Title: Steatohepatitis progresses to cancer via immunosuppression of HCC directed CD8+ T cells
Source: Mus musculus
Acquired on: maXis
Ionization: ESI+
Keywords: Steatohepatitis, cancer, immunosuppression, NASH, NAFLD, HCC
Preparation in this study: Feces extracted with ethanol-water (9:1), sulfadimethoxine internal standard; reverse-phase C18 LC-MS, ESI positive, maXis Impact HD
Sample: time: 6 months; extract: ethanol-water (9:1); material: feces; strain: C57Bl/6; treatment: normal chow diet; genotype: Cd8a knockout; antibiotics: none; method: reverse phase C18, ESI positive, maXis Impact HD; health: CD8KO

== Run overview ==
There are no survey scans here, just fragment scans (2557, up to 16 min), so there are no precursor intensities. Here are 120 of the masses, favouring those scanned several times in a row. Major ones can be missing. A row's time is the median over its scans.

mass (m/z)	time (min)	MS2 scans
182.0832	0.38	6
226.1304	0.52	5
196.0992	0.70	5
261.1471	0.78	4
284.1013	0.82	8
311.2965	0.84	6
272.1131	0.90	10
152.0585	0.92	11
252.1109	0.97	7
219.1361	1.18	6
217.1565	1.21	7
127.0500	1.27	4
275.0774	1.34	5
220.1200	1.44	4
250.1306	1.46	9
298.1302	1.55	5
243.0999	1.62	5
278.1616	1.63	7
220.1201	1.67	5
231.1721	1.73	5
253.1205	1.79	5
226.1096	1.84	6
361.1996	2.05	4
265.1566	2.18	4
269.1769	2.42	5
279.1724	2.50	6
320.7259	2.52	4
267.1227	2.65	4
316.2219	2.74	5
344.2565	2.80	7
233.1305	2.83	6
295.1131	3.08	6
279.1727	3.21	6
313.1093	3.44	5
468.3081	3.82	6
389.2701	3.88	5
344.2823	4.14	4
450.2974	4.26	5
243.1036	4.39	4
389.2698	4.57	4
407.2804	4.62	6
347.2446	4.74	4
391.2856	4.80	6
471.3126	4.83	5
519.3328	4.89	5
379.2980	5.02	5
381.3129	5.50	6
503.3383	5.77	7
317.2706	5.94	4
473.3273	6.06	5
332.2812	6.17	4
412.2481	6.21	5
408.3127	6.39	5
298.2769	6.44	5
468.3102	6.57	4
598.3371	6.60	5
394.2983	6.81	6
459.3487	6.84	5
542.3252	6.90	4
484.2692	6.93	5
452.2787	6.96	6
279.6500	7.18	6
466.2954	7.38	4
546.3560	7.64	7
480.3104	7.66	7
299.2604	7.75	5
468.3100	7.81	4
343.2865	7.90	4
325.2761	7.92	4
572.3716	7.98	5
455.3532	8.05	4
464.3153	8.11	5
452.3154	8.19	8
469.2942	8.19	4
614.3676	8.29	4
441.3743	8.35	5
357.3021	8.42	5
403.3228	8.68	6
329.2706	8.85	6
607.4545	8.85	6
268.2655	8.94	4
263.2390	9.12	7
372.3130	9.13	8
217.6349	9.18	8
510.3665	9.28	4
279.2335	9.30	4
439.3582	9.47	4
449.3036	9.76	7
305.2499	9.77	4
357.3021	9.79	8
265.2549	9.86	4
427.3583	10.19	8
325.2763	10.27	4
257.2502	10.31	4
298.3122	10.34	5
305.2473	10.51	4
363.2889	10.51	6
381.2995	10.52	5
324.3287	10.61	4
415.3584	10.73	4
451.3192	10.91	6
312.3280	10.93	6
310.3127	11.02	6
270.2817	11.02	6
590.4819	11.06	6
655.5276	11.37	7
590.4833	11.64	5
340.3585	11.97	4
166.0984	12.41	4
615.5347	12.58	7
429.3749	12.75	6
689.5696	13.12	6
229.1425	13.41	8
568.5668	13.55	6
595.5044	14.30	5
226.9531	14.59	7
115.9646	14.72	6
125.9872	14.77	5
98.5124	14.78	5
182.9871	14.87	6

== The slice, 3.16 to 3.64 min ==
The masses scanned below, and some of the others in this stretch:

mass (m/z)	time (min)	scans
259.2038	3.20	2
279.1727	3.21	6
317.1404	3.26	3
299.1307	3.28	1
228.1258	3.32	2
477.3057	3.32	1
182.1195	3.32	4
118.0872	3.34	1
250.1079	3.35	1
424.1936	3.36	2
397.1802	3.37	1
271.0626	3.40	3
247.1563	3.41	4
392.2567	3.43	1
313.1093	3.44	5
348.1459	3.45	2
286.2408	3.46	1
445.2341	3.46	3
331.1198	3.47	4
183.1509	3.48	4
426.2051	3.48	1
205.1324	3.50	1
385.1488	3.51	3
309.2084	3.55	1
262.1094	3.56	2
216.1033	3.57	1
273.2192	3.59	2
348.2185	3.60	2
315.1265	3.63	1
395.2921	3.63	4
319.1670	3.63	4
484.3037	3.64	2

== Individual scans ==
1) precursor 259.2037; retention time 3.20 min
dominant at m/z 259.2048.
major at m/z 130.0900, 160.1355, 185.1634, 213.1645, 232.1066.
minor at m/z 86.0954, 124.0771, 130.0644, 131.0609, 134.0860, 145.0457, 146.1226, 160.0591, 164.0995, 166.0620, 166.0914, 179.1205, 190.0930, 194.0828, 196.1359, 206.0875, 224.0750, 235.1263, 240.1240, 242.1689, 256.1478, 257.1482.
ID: Composition C13H27N2O3+; not identified further. A better scan would help confirm this.

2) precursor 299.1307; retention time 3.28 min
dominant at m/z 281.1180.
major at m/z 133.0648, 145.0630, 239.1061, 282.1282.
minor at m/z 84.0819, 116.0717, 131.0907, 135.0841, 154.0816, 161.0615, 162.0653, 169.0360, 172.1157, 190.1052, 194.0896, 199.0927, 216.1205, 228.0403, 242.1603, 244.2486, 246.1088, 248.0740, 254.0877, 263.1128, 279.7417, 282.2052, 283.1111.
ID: Ion formula probably C18H19O4+. (p = 0.68).
Structure candidates for C18H18O4 [M+H]+, most likely first:
- Enterolactone, O=C1OCC(Cc2cccc(O)c2)C1Cc1cccc(O)c1 0.21
- other 0.79
Annotated peaks:
- 133.0648: C9H9O+
- 161.0615: C10H9O2+
- 239.1061: C16H15O2+
- 281.1180: C18H17O3+

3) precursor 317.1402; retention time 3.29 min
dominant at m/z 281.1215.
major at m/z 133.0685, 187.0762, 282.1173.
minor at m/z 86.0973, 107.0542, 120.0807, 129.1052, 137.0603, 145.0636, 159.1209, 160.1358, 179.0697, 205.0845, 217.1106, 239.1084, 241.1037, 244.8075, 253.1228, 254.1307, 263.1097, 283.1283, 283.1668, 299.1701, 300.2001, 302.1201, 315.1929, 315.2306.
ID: Mass differences fit 2 H2O to 281.1215, 3 H2O to 263.1097, CH2O2 + H2O to 253.1228. Fragments with one fitting formula: 86.0973 C5H12N+.

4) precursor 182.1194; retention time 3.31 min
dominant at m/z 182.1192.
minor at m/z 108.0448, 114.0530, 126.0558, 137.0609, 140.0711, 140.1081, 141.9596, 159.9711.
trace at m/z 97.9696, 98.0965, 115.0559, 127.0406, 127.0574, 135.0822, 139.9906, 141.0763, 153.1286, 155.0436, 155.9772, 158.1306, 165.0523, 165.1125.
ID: Likely formula C10H15NO2 ([M+H]+, ion C10H16NO2+). A better scan would help confirm this. (p = 0.88).
Annotated peaks:
- 98.0965: C6H12N+
- 108.0448: C6H6NO+
- 115.0559: C9H7+
- 126.0558: C6H8NO2+
- 135.0822: C9H11O+
- 137.0609: C8H9O2+
- 140.0711: C7H10NO2+
- 140.1081: C8H14NO+
- 182.1192: C10H16NO2+ (precursor)

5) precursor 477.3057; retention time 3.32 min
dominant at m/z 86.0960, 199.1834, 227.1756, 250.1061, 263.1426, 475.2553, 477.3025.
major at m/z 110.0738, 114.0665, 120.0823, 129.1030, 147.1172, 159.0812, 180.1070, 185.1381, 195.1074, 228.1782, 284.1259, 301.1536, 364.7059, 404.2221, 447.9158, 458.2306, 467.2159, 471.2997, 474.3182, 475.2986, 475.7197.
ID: Fragments with one fitting formula: 120.0823 C8H10N+, 86.0960 C5H12N+. Possible markers: 120.0823 (phenylalanine immonium), 86.0960 (leucine or isoleucine immonium).

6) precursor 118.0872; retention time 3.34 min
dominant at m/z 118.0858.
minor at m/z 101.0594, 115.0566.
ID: Ion formula probably C5H12NO2+. A better scan would help confirm this. (p = 0.87).
Annotated peaks:
- 101.0594: C5H9O2+
- 118.0858: C5H12NO2+ (precursor)

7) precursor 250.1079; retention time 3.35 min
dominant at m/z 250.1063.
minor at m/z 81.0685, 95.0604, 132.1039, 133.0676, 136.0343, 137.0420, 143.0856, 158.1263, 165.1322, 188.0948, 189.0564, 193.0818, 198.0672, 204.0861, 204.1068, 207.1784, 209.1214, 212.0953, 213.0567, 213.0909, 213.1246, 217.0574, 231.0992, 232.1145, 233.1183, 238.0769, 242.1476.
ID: Ion formula probably C11H17NNaO4+. Another ion of the same compound would help confirm this.

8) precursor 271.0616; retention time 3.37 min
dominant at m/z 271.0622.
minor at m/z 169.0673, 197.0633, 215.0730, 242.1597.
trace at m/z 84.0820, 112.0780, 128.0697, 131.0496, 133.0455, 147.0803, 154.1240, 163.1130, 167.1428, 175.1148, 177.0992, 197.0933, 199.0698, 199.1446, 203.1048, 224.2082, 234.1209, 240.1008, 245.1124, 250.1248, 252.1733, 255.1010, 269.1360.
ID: Mass differences fit C2H2O3 to 197.0633. Fragments with one fitting formula: 84.0820 C5H10N+. Possible markers: 84.0820 (lysine or pipecolate immonium).

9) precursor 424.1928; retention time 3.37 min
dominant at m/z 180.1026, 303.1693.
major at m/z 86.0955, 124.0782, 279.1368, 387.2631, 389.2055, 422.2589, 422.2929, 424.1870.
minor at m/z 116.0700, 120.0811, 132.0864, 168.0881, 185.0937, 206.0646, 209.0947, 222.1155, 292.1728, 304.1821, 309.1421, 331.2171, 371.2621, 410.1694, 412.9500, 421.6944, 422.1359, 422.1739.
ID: Fragments with one fitting formula: 116.0700 C5H10NO2+, 86.0955 C5H12N+. Possible markers: 86.0955 (leucine or isoleucine immonium).

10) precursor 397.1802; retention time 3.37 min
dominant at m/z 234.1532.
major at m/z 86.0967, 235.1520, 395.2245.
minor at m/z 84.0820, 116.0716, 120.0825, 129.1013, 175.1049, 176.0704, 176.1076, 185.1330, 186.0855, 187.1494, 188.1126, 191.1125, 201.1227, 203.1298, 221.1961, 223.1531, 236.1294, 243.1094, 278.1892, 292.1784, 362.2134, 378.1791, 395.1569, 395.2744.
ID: Ion formula probably C19H29N2O5S+. (p = 0.79). Likely class: Carboxylic acids and derivatives. A better scan would help confirm this.
Annotated peaks:
- 84.0820: C5H10N+
- 86.0967: C5H12N+
- 116.0716: C5H10NO2+
- 120.0825: C8H10N+
- 176.0704: C10H10NO2+
- 176.1076: C11H14NO+
- 185.1330: C14H17+
- 187.1494: C14H19+
- 188.1126: C9H18NOS+
- 191.1125: C9H19O2S+
- 201.1227: C9H17N2O3+
- 203.1298: C10H19O4+
- 223.1531: C14H23S+
- 234.1532: C11H24NO2S+
- 235.1520: C15H23S+
- 236.1294: C13H18NO3+

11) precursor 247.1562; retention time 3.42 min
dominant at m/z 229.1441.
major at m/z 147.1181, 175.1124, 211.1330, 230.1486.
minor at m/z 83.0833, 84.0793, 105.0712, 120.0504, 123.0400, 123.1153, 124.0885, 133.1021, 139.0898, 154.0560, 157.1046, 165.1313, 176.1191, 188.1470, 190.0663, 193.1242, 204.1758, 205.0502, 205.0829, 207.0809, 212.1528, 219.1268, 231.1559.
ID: Formula candidates: C13H19N4O+, score 0.19.

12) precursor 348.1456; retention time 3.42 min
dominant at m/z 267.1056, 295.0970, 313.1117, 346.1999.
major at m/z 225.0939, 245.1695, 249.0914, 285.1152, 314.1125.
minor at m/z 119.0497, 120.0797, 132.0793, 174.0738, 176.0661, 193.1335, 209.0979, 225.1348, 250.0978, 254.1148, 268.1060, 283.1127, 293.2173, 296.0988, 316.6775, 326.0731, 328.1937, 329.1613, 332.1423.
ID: Ion formula probably C18H22NO6+.

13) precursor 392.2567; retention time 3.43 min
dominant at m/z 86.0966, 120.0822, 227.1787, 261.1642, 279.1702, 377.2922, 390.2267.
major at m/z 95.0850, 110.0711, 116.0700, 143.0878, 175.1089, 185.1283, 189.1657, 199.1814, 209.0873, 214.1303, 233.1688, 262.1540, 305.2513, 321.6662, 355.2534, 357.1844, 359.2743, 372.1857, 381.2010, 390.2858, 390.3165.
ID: Ion formula probably C21H34N3O4+. A better scan would help confirm this.

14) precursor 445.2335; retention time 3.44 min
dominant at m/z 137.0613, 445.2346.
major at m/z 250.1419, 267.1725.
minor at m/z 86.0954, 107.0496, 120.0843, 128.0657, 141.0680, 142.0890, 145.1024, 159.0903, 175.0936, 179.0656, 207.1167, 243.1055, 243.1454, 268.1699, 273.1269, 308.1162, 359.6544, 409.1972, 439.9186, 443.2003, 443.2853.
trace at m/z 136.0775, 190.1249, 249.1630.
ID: Ion formula probably C24H33N2O6+. (p = 0.57).
Structure candidates for C24H32N2O6 [M+H]+, most likely first:
- JBIR-94, COc1cc(CCC(=O)NCCCCNC(=O)CCc2ccc(O)c(OC)c2)ccc1O 0.38
- other 0.62
Annotated peaks:
- 107.0496: C7H7O+
- 136.0775: C8H10NO+
- 137.0613: C8H9O2+
- 141.0680: C6H9N2O2+
- 145.1024: C11H13+
- 179.0656: C5H11N2O5+
- 190.1249: C12H16NO+
- 207.1167: C16H15+
- 267.1725: C14H23N2O3+
- 268.1699: C18H22NO+
- 273.1269: C15H17N2O3+
- 308.1162: C15H18NO6+
- 445.2346: C24H33N2O6+ (precursor)

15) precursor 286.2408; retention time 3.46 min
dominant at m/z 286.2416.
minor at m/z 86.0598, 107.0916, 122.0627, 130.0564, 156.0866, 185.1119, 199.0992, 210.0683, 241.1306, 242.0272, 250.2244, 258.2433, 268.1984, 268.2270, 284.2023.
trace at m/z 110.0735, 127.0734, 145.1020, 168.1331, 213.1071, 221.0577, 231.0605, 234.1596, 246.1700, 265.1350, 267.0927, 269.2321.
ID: Ion formula probably C16H32NO3+. A better scan would help confirm this.

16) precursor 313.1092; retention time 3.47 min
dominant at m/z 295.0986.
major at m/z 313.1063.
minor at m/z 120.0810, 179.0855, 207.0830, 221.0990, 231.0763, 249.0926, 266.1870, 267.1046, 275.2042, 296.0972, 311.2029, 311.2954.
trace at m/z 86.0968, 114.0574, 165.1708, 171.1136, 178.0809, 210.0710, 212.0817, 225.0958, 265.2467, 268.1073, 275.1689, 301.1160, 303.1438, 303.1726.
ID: Mass differences fit H2O to 295.0986, CH2O2 to 267.1046.

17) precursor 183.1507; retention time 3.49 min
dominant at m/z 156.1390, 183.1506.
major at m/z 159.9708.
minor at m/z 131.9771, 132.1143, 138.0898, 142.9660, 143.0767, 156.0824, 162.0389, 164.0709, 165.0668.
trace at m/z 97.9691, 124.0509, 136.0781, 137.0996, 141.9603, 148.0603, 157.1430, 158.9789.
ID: Likely formula C10H18N2O ([M+H]+, ion C10H19N2O+). A better scan would help confirm this. (p = 0.85).
Annotated peaks:
- 156.1390: C9H18NO+
- 183.1506: C10H19N2O+ (precursor)

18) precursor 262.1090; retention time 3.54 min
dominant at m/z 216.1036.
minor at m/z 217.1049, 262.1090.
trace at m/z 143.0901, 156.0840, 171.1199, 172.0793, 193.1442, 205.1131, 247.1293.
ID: Likely formula C14H15NO4 ([M+H]+, ion C14H16NO4+). A better scan would help confirm this. (p = 0.77).
Annotated peaks:
- 216.1036: C13H14NO2+
- 262.1090: C14H16NO4+ (precursor)

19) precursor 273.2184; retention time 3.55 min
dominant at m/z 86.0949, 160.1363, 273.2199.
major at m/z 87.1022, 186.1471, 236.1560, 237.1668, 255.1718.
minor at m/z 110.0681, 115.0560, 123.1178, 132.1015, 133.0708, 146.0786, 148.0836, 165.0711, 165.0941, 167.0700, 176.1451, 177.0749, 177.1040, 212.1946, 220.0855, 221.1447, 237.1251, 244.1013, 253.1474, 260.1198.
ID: Ion formula probably C14H29N2O3+. A better scan would help confirm this. Much of the strong signal is not assigned to this ion.

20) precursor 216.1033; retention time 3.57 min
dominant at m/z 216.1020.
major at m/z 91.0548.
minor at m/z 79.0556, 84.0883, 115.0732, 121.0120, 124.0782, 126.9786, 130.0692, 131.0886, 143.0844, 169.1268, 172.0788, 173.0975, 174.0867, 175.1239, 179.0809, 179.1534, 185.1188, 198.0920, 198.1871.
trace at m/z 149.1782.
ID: Ion formula probably C13H14NO2+. Possibly formed in the source.

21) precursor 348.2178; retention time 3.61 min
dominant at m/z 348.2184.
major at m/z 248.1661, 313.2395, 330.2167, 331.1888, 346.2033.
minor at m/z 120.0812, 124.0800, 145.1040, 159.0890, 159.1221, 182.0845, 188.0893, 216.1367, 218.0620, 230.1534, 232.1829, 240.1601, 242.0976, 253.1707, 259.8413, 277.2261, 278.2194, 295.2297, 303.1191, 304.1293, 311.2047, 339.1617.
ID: Ion formula probably C20H30NO4+. A better scan would help confirm this.

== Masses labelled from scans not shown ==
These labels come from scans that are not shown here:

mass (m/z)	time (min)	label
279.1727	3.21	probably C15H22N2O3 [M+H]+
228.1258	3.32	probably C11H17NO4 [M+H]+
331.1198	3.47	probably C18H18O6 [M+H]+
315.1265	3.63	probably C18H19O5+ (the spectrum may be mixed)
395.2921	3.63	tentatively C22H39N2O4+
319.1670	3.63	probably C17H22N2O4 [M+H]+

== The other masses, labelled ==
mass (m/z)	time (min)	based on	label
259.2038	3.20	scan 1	probably C13H27N2O3+
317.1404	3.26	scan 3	no label
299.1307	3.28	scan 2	tentatively C18H19O4+
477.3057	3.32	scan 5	no label
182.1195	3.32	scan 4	probably C10H15NO2 [M+H]+
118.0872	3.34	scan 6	tentatively C5H12NO2+
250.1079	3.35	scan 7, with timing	probably [M+Na]+ of the molecule that gives 228.1258 (C11H17NO4)
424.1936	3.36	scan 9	no label
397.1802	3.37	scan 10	tentatively C19H29N2O5S+
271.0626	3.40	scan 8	no label
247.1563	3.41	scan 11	no label
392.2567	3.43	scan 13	tentatively C21H34N3O4+
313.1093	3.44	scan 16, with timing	probably [M+H-H2O]+ of the molecule that gives 331.1198 (C18H18O6)
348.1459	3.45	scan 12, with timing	probably [M+NH4]+ of the molecule that gives 331.1198 (C18H18O6)
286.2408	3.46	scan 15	tentatively C16H32NO3+
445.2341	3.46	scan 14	tentatively C24H33N2O6+
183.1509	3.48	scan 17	probably C10H18N2O [M+H]+
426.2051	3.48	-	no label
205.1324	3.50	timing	probably [M+Na]+ of the molecule that gives 183.1509 (C10H18N2O)
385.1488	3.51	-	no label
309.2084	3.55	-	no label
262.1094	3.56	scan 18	probably C14H15NO4 [M+H]+
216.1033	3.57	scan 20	tentatively C13H14NO2+
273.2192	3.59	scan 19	tentatively C14H29N2O3+ (the spectrum may be mixed)
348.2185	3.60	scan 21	tentatively C20H30NO4+
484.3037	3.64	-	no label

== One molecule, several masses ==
- At 3.32 min, 2 masses probably come from one molecule, C11H17NO4: 228.1258 [M+H]+ and 250.1079 [M+Na]+.
- At 3.47 min, 3 masses probably come from one molecule, C18H18O6: 331.1198 [M+H]+, 348.1459 [M+NH4]+ and 313.1093 [M+H-H2O]+.
- At 3.48 min, 2 masses probably come from one molecule, C10H18N2O: 183.1509 [M+H]+ and 205.1324 [M+Na]+.